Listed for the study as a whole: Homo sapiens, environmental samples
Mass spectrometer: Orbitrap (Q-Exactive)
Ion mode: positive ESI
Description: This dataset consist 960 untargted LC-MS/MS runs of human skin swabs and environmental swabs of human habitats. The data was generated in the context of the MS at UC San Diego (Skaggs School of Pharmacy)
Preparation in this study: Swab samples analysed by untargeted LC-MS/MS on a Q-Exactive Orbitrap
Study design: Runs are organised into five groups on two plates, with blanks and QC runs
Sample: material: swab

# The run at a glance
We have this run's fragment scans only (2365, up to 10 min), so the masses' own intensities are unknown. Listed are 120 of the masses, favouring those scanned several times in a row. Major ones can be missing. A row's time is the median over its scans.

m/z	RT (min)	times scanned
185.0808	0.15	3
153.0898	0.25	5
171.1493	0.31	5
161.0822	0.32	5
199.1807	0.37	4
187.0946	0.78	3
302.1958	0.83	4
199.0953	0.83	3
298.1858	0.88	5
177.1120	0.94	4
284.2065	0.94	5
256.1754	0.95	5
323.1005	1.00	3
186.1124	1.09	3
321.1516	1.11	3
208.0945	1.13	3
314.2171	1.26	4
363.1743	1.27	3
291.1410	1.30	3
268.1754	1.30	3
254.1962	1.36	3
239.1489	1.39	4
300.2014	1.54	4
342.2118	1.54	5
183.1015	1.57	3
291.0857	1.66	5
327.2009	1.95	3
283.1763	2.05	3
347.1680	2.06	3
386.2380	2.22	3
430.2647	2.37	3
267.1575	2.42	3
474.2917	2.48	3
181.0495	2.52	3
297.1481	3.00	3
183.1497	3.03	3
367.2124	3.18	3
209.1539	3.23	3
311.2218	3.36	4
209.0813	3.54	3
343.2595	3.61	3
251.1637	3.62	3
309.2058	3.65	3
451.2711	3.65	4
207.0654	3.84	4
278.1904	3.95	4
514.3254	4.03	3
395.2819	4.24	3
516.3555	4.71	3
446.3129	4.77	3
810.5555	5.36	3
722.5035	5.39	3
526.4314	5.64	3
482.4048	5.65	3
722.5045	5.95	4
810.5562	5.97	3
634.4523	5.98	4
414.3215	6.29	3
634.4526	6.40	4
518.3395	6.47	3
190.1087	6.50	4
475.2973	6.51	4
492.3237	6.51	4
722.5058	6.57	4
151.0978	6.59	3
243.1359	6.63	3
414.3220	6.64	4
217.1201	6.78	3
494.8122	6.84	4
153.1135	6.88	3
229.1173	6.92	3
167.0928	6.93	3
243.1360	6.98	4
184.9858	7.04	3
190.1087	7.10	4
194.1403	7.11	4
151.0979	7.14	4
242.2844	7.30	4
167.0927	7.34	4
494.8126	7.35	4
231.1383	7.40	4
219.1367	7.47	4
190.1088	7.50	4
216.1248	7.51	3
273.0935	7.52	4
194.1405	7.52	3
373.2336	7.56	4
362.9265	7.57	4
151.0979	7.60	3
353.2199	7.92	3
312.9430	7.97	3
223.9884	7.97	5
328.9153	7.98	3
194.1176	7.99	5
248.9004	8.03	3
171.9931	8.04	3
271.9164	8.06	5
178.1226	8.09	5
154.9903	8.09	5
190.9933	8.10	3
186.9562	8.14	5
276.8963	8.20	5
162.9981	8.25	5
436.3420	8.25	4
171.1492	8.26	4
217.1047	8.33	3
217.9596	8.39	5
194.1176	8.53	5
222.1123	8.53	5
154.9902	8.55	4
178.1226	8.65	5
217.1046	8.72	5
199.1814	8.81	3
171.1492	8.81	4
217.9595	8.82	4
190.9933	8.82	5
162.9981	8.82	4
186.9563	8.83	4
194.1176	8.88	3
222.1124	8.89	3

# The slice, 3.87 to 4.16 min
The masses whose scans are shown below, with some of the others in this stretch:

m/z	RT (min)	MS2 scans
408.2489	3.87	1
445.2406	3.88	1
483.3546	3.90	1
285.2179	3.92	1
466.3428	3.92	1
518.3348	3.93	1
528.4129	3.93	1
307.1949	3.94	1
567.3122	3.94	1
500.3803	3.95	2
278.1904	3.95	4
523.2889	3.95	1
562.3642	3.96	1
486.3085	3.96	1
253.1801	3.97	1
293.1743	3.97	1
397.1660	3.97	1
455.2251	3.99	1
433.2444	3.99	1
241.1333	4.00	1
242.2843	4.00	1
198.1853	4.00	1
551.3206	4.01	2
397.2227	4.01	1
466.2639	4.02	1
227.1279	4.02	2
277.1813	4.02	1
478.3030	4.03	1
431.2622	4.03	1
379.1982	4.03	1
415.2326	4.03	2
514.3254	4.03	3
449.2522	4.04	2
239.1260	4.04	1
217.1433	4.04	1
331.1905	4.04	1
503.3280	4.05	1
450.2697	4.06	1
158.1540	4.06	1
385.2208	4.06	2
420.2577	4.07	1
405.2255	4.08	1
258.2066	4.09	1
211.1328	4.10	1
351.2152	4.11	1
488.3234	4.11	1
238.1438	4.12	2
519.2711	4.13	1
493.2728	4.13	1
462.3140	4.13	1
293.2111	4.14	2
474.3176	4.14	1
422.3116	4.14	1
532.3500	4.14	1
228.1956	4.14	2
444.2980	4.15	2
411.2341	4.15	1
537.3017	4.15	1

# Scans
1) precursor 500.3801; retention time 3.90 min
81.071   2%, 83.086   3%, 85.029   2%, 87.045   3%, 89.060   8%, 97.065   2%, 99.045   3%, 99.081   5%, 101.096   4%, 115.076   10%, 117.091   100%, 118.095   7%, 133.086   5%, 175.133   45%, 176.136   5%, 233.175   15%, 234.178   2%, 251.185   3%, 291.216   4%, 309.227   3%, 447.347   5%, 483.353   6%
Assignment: Likely PPG (8), CC(O)COC(C)COC(C)COC(C)COC(C)COC(C)COC(C)COC(C)CO (C24H50O9, [M+NH4]+). (p = 0.75).
Ranked candidates for C24H50O9 [M+NH4]+:
- PPG (8), CC(O)COC(C)COC(C)COC(C)COC(C)COC(C)COC(C)COC(C)CO 0.75
- OCCCOCCCOCCCOCCCOCCCOCCCOCCCOCCCO 0.05
- CC(O)COC(C)COC(C)COC(C)COCC(C)OCC(C)OCC(C)OCC(C)O 0.04
- not listed 0.16
Peak assignments:
- 89.060 = C4H9O2+ from *COC(C)CO
- 99.081 = C6H11O+
- 115.076 = C6H11O2+
- 117.091 = C6H13O2+
- 175.133 = C9H19O3+
- 233.175 = C12H25O4+
- 483.353 = C24H51O9+ loss of NH3

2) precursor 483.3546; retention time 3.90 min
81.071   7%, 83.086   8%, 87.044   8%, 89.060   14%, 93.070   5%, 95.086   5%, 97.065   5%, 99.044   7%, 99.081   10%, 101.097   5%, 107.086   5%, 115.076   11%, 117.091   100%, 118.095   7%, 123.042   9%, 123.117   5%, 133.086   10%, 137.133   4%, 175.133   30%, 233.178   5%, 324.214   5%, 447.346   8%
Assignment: Comes out with scan 1, and the two masses fit one molecule, C24H50O9, as [M+NH4]+ there and [M+H]+ here. [M+H]+ of C24H50O9; best candidate, uncertain: PPG (8), CC(O)COC(C)COC(C)COC(C)COC(C)COC(C)COC(C)COC(C)CO. This scan alone may not settle the call. (p = 0.54).
Ranked candidates for C24H50O9 [M+H]+:
- PPG (8), CC(O)COC(C)COC(C)COC(C)COC(C)COC(C)COC(C)COC(C)CO 0.54
- not listed 0.46
Peak assignments:
- 81.071 = C6H9+
- 83.086 = C6H11+
- 87.044 = C4H7O2+
- 89.060 = C4H9O2+
- 93.070 = C7H9+
- 95.086 = C7H11+
- 97.065 = C6H9O+
- 99.044 = C5H7O2+
- 99.081 = C6H11O+
- 101.097 = C6H13O+
- 107.086 = C8H11+
- 115.076 = C6H11O2+
- 117.091 = C6H13O2+
- 123.117 = C9H15+
- 137.133 = C10H17+
- 175.133 = C9H19O3+

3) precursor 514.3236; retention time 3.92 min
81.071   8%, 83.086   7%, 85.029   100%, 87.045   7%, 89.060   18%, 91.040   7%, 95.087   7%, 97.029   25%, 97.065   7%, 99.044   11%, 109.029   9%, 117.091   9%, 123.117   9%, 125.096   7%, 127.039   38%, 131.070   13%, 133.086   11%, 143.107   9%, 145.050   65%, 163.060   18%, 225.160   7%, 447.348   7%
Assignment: Tentative composition C23H48NO11+. (p = 0.50).
Peak assignments:
- 81.071 = C6H9+
- 83.086 = C6H11+
- 85.029 = C4H5O2+
- 87.045 = C4H7O2+
- 89.060 = C4H9O2+
- 91.040 = C3H7O3+
- 97.029 = C5H5O2+
- 97.065 = C6H9O+
- 99.044 = C5H7O2+
- 109.029 = C6H5O2+
- 117.091 = C6H13O2+
- 123.117 = C9H15+
- 125.096 = C8H13O+
- 127.039 = C6H7O3+
- 131.070 = C6H11O3+
- 143.107 = C8H15O2+
- 145.050 = C6H9O4+
- 163.060 = C6H11O5+

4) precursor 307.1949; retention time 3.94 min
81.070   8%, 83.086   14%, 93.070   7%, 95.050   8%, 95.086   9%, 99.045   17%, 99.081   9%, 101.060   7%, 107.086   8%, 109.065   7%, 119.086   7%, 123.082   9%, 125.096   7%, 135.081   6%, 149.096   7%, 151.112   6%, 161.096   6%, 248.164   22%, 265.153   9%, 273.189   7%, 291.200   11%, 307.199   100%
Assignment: Low-mass fragments fit 119.086 C9H11+, 107.086 C8H11+, 101.060 C5H9O2+, 99.081 C6H11O+, 99.045 C5H7O2+, 95.086 C7H11+, 95.050 C6H7O+, 93.070 C7H9+, 83.086 C6H11+, 81.070 C6H9+. No confident formula. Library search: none.

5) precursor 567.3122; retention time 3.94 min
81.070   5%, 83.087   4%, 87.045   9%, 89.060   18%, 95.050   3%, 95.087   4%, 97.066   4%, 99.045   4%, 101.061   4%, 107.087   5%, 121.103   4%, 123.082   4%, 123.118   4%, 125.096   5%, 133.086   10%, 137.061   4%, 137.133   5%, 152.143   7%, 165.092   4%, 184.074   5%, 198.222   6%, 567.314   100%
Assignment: Low-mass fragments fit 152.143 C10H18N+, 137.133 C10H17+, 89.060 C4H9O2+, 87.045 C4H7O2+, 81.070 C6H9+. Often a marker: 89.060 (polyethylene glycol unit); isomers are possible. No confident formula. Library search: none.

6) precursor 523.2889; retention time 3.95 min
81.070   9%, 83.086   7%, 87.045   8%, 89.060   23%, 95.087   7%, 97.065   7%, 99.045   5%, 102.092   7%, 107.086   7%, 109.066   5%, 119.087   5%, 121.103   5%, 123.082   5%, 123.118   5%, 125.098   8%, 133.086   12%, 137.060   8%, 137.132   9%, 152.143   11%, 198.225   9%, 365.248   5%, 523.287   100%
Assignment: Low-mass fragments fit 152.143 C10H18N+, 137.132 C10H17+, 107.086 C8H11+, 102.092 C5H12NO+, 97.065 C6H9O+, 89.060 C4H9O2+, 87.045 C4H7O2+, 83.086 C6H11+, 81.070 C6H9+. Often a marker: 89.060 (polyethylene glycol unit); isomers are possible. No confident formula. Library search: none.

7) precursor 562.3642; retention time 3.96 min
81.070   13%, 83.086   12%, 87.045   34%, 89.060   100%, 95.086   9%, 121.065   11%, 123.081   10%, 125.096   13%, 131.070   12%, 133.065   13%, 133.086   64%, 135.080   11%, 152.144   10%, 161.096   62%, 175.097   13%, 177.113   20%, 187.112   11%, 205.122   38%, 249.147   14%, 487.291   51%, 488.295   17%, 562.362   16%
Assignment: Low-mass fragments fit 152.144 C10H18N+, 135.080 C9H11O+, 131.070 C6H11O3+, 125.096 C8H13O+, 123.081 C8H11O+, 121.065 C8H9O+, 95.086 C7H11+, 89.060 C4H9O2+, 87.045 C4H7O2+, 83.086 C6H11+, 81.070 C6H9+. Often a marker: 89.060 (polyethylene glycol unit); isomers are possible. No confident formula. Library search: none.

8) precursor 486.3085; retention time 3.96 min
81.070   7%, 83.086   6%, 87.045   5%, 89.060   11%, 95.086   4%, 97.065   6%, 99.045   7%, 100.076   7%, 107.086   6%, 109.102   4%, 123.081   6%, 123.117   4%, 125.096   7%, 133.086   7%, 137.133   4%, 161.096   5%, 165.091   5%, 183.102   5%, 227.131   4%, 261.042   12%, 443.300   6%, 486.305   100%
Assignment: Tentative composition C25H44NO8+. This scan alone may not settle the call. (p = 0.86).
Peak assignments:
- 81.070 = C6H9+
- 83.086 = C6H11+
- 87.045 = C4H7O2+
- 89.060 = C4H9O2+
- 95.086 = C7H11+
- 97.065 = C6H9O+
- 99.045 = C5H7O2+
- 107.086 = C8H11+
- 109.102 = C8H13+
- 123.081 = C8H11O+
- 123.117 = C9H15+
- 125.096 = C8H13O+
- 137.133 = C10H17+
- 161.096 = C11H13O+
- 165.091 = C10H13O2+
- 183.102 = C10H15O3+
- 227.131 = C15H17NO+•
- 443.300 = C24H43O7+ loss of HNCO
- 486.305 = precursor

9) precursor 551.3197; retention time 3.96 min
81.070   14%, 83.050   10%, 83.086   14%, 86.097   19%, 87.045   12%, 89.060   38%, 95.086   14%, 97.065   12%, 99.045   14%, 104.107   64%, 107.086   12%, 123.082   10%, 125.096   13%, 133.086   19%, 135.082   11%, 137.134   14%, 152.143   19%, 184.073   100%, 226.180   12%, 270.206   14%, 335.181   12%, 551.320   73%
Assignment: Low-mass fragments fit 152.143 C10H18N+, 125.096 C8H13O+, 107.086 C8H11+, 104.107 C5H14NO+, 99.045 C5H7O2+, 97.065 C6H9O+, 95.086 C7H11+, 89.060 C4H9O2+, 87.045 C4H7O2+, 86.097 C5H12N+, 83.086 C6H11+, 81.070 C6H9+. Often a marker: 104.107 (choline), 89.060 (polyethylene glycol unit); isomers are possible. No confident formula. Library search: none.

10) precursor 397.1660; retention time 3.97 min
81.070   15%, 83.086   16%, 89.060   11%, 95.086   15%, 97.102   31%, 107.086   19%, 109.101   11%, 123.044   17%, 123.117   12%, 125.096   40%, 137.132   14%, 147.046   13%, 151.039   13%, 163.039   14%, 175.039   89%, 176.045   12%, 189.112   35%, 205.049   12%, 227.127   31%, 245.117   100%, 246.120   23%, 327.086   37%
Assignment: Tentative composition C23H25O6+. (p = 0.56).
Peak assignments:
- 81.070 = C6H9+
- 83.086 = C6H11+
- 95.086 = C7H11+
- 97.102 = C7H13+
- 107.086 = C8H11+
- 109.101 = C8H13+
- 123.044 = C7H7O2+
- 123.117 = C9H15+
- 125.096 = C8H13O+
- 137.132 = C10H17+
- 151.039 = C8H7O3+
- 163.039 = C9H7O3+
- 175.039 = C10H7O3+
- 189.112 = C9H17O4+
- 205.049 = C11H9O4+
- 227.127 = C12H19O4+
- 245.117 = C15H17O3+
- 327.086 = C18H15O6+ loss of C5H10

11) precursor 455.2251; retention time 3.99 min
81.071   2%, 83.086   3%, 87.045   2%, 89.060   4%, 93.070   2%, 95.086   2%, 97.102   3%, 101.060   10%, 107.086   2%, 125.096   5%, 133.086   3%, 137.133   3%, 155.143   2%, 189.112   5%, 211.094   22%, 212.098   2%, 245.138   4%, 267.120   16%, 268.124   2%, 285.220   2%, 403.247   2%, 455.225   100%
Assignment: Tentative composition C21H36NaO9+.
Peak assignments:
- 81.071 = C6H9+
- 83.086 = C6H11+
- 87.045 = C4H7O2+
- 89.060 = C4H9O2+
- 93.070 = C7H9+
- 95.086 = C7H11+
- 97.102 = C7H13+
- 101.060 = C5H9O2+
- 107.086 = C8H11+
- 125.096 = C8H13O+
- 137.133 = C10H17+
- 155.143 = C10H19O+
- 189.112 = C9H17O4+
- 211.094 = C9H16NaO4+
- 245.138 = C12H21O5+
- 267.120 = C12H20NaO5+
- 285.220 = C18H30NaO+
- 455.225 = precursor

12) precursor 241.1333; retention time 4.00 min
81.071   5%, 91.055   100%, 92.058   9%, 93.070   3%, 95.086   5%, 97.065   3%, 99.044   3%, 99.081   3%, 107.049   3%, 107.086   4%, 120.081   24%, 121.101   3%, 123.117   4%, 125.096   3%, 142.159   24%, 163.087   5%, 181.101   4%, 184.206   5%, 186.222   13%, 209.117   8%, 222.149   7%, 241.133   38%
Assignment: Likely formula C15H16N2O ([M+H]+, ion C15H17N2O+). (p = 0.90). Class: Benzene and substituted derivatives.
Ranked candidates for C15H16N2O [M+H]+:
- 1,3-Dibenzylurea, O=C(NCc1ccccc1)NCc1ccccc1 0.52
- not listed 0.48
Peak assignments:
- 81.071 = C6H9+
- 91.055 = C7H7+
- 95.086 = C7H11+
- 107.086 = C8H11+
- 120.081 = C8H10N+
- 163.087 = C9H11N2O+ loss of C6H6
- 181.101 = C14H13+ loss of CH4N2O
- 241.133 = precursor

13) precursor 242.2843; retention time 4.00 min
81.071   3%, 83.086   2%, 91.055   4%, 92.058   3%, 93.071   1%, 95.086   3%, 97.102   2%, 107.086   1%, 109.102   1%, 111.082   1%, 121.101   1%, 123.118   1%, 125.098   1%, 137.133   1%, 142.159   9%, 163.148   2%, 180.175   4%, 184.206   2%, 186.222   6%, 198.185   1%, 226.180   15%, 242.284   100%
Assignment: Ion formula C16H36N+; adduct and structure open. This scan alone may not settle the call.

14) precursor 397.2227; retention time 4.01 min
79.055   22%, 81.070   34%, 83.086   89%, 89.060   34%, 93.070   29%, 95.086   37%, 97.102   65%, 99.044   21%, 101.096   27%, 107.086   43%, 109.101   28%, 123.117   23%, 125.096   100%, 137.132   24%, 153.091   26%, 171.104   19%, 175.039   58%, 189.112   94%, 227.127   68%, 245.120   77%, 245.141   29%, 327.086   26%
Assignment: Ranked ion formulas (unconfirmed): C21H33O7+ 0.52. If right, neutral C21H32O7, [M+H]+. If C21H33O7+: fragments: 227.127 C12H19O4+, 189.112 C9H17O4+, 175.039 C10H7O3+, 153.091 C9H13O2+, 137.132 C10H17+, 125.096 C8H13O+, 123.117 C9H15+, 109.101 C8H13+, 107.086 C8H11+, 101.096 C6H13O+, 99.044 C5H7O2+, 97.102 C7H13+, 95.086 C7H11+, 93.070 C7H9+, 89.060 C4H9O2+, 83.086 C6H11+, 81.070 C6H9+, 79.055 C6H7+. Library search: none.

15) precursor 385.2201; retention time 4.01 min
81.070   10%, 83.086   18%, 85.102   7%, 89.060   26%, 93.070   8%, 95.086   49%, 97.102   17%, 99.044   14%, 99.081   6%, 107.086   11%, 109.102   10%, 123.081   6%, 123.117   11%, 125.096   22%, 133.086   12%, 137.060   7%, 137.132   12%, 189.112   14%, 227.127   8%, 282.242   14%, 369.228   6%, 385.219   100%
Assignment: Low-mass fragments fit 137.132 C10H17+, 125.096 C8H13O+, 123.117 C9H15+, 123.081 C8H11O+, 109.102 C8H13+, 107.086 C8H11+, 99.081 C6H11O+, 99.044 C5H7O2+, 97.102 C7H13+, 95.086 C7H11+, 93.070 C7H9+, 89.060 C4H9O2+, 85.102 C6H13+, 83.086 C6H11+, 81.070 C6H9+. Often a marker: 89.060 (polyethylene glycol unit); isomers are possible. Ranked ion formulas (unconfirmed): C18H34NaO7+ 0.16. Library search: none.

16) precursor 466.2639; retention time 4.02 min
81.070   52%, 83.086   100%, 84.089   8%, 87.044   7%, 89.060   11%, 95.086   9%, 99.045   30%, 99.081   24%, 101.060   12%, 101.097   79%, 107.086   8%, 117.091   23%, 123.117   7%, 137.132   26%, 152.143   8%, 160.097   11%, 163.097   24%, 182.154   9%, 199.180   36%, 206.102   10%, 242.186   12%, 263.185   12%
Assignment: Tentative composition C21H40NO10+. This ion alone may not settle the call. (p = 0.62).
Peak assignments:
- 81.070 = C6H9+
- 83.086 = C6H11+
- 87.044 = C4H7O2+
- 89.060 = C4H9O2+
- 95.086 = C7H11+
- 99.045 = C5H7O2+
- 99.081 = C6H11O+
- 101.060 = C5H9O2+
- 101.097 = C6H13O+
- 107.086 = C8H11+
- 117.091 = C6H13O2+
- 123.117 = C9H15+
- 137.132 = C10H17+
- 152.143 = C10H18N+
- 160.097 = C7H14NO3+
- 163.097 = C7H15O4+
- 182.154 = C11H20NO+
- 206.102 = C8H16NO5+
- 263.185 = C13H27O5+

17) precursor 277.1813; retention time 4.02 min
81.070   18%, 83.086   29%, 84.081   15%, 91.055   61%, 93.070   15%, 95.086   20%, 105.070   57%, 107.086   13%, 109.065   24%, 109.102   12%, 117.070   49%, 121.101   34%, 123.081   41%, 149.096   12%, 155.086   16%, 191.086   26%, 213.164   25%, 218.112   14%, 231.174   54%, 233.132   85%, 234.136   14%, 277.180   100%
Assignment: Low-mass fragments fit 123.081 C8H11O+, 121.101 C9H13+, 117.070 C9H9+, 109.102 C8H13+, 109.065 C7H9O+, 107.086 C8H11+, 105.070 C8H9+, 95.086 C7H11+, 93.070 C7H9+, 91.055 C7H7+, 84.081 C5H10N+, 83.086 C6H11+, 81.070 C6H9+. Often a marker: 91.055 (benzyl or tropylium), 84.081 (lysine or pipecolate immonium); isomers are possible. No confident formula. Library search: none.

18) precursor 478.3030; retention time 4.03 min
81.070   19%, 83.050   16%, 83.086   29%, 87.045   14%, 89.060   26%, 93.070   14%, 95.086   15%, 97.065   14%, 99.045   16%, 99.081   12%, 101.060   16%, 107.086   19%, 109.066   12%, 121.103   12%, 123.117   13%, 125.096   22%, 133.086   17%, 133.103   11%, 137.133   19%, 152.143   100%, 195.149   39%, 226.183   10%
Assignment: Tentative composition C23H44NO9+. This scan alone may not settle the call. (p = 0.80).
Peak assignments:
- 81.070 = C6H9+
- 83.050 = C5H7O+
- 83.086 = C6H11+
- 87.045 = C4H7O2+
- 89.060 = C4H9O2+
- 93.070 = C7H9+
- 95.086 = C7H11+
- 97.065 = C6H9O+
- 99.045 = C5H7O2+
- 99.081 = C6H11O+
- 101.060 = C5H9O2+
- 107.086 = C8H11+
- 123.117 = C9H15+
- 125.096 = C8H13O+
- 137.133 = C10H17+
- 152.143 = C10H18N+

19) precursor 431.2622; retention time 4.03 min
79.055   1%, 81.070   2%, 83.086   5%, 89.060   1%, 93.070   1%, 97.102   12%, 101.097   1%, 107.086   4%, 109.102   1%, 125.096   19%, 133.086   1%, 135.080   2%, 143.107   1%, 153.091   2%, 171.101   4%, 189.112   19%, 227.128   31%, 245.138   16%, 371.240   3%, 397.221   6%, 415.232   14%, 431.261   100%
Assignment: Low-mass fragments fit 135.080 C9H11O+, 125.096 C8H13O+, 107.086 C8H11+, 97.102 C7H13+, 83.086 C6H11+, 81.070 C6H9+. Ranked ion formulas (unconfirmed): C22H39O8+ 0.16. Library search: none.

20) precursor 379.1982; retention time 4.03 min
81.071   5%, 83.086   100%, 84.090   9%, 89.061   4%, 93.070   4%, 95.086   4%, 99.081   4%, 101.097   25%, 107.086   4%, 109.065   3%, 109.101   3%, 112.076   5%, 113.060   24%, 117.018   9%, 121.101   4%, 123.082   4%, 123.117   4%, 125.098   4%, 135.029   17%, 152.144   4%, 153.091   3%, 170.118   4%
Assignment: Low-mass fragments fit 113.060 C6H9O2+, 112.076 C6H10NO+, 101.097 C6H13O+, 83.086 C6H11+. No confident formula. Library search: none.

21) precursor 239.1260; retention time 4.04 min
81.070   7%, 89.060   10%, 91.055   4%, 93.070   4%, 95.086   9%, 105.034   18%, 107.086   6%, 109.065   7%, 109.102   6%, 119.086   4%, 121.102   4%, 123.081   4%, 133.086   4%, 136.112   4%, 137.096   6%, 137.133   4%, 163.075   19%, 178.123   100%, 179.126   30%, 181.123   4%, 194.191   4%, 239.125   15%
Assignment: Ion formula C11H20NaO4+; adduct and structure open. This ion alone may not settle the call.

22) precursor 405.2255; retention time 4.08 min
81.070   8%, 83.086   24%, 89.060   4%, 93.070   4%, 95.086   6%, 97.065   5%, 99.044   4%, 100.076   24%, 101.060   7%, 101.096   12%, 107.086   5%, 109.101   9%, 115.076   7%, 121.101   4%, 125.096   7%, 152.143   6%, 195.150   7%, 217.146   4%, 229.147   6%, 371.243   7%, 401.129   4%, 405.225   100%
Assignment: Low-mass fragments fit 152.143 C10H18N+, 125.096 C8H13O+, 121.101 C9H13+, 115.076 C6H11O2+, 109.101 C8H13+, 107.086 C8H11+, 101.096 C6H13O+, 101.060 C5H9O2+, 100.076 C5H10NO+, 99.044 C5H7O2+, 97.065 C6H9O+, 95.086 C7H11+, 93.070 C7H9+, 89.060 C4H9O2+, 83.086 C6H11+, 81.070 C6H9+. Often a marker: 89.060 (polyethylene glycol unit); isomers are possible. No confident formula. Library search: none.

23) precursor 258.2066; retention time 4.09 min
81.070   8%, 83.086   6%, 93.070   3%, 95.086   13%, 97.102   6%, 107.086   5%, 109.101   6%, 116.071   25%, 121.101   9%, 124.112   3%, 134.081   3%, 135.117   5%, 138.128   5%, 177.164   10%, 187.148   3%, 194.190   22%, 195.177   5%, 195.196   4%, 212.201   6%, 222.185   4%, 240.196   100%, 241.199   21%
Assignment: Likely formula C14H27NO3 ([M+H]+, ion C14H28NO3+). (p = 0.96).
Ranked candidates for C14H27NO3 [M+H]+:
- 14-amino-14-oxotetradecanoic acid, NC(=O)CCCCCCCCCCCCC(=O)O (in silico) 0.16
- not listed 0.84
Peak assignments:
- 81.070 = C6H9+
- 83.086 = C6H11+
- 95.086 = C7H11+
- 97.102 = C7H13+
- 107.086 = C8H11+
- 109.101 = C8H13+
- 116.071 = C5H10NO2+
- 121.101 = C9H13+
- 135.117 = C10H15+
- 138.128 = C9H16N+
- 177.164 = C13H21+
- 194.190 = C13H24N+ loss of CH2O2 + H2O
- 212.201 = C13H26NO+ loss of CH2O2
- 222.185 = C14H24NO+ loss of 2 H2O
- 240.196 = C14H26NO2+ loss of H2O

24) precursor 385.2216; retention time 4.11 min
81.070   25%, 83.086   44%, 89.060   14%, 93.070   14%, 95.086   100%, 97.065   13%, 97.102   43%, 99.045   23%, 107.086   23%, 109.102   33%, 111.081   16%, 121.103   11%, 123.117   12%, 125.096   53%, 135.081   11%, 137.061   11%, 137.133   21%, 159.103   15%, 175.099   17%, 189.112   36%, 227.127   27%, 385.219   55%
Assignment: Ranked ion formulas (unconfirmed): C20H33O7+ 0.79. If C20H33O7+: assigned ions: 227.127 C12H19O4+, 189.112 C9H17O4+, 137.133 C10H17+, 135.081 C9H11O+, 125.096 C8H13O+, 123.117 C9H15+, 111.081 C7H11O+, 109.102 C8H13+, 107.086 C8H11+, 99.045 C5H7O2+, 97.102 C7H13+, 97.065 C6H9O+, 95.086 C7H11+, 93.070 C7H9+, 89.060 C4H9O2+, 83.086 C6H11+, 81.070 C6H9+. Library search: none.

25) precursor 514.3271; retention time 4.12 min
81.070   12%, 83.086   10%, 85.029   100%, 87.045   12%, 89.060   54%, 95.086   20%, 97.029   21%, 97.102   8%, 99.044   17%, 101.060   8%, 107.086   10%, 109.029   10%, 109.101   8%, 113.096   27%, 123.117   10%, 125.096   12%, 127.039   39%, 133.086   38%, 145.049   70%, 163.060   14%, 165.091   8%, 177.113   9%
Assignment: Low-mass fragments fit 127.039 C6H7O3+, 125.096 C8H13O+, 123.117 C9H15+, 113.096 C7H13O+, 109.101 C8H13+, 109.029 C6H5O2+, 107.086 C8H11+, 101.060 C5H9O2+, 99.044 C5H7O2+, 97.029 C5H5O2+, 95.086 C7H11+, 89.060 C4H9O2+, 87.045 C4H7O2+, 85.029 C4H5O2+, 83.086 C6H11+, 81.070 C6H9+. Often a marker: 89.060 (polyethylene glycol unit); isomers are possible. No confident formula. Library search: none.

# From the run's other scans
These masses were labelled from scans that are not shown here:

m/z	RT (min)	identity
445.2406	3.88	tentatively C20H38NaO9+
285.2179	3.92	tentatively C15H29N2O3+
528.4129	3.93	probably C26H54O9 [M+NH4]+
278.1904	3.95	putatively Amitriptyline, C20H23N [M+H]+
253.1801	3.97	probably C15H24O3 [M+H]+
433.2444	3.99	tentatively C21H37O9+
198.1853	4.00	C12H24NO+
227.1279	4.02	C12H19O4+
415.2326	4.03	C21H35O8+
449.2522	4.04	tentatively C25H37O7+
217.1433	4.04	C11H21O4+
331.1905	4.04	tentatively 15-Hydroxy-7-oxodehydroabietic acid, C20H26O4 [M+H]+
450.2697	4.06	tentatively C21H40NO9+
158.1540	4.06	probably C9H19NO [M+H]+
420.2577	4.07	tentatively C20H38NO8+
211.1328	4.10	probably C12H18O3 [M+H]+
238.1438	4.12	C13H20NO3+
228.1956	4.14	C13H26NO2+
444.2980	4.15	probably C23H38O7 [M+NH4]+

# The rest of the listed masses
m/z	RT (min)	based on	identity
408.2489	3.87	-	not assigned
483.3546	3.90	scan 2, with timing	probably [M+H]+ of the molecule that gives 500.3803 (likely PPG (8)), usually a lab contaminant
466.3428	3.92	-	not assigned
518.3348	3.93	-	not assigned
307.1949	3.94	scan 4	not assigned
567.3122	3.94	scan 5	not assigned
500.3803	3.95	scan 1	likely PPG (8), C24H50O9 [M+NH4]+, usually a lab contaminant
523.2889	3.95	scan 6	not assigned
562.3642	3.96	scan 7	not assigned
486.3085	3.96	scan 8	tentatively C25H44NO8+
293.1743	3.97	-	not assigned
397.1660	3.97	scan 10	tentatively C23H25O6+
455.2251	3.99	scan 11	tentatively C21H36NaO9+
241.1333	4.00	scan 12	probably C15H16N2O [M+H]+
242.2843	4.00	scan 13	probably C16H36N+
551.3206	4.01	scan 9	not assigned
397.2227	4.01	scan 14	not assigned
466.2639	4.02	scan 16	tentatively C21H40NO10+
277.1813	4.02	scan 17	not assigned
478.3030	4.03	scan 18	tentatively C23H44NO9+
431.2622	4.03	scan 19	not assigned
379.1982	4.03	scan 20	not assigned
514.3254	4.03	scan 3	tentatively C23H48NO11+
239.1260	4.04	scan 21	probably C11H20NaO4+
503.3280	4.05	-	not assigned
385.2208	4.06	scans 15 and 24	not assigned
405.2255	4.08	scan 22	not assigned
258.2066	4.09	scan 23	probably C14H27NO3 [M+H]+
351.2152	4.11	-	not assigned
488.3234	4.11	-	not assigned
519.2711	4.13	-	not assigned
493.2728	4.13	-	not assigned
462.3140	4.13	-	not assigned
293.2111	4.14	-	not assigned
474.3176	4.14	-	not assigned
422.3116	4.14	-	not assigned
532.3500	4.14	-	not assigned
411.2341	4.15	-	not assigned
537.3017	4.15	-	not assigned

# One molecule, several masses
- At 3.95 min, 2 masses probably come from one molecule, likely PPG (8) (C24H50O9), usually a lab contaminant: 500.3803 [M+NH4]+ and 483.3546 [M+H]+.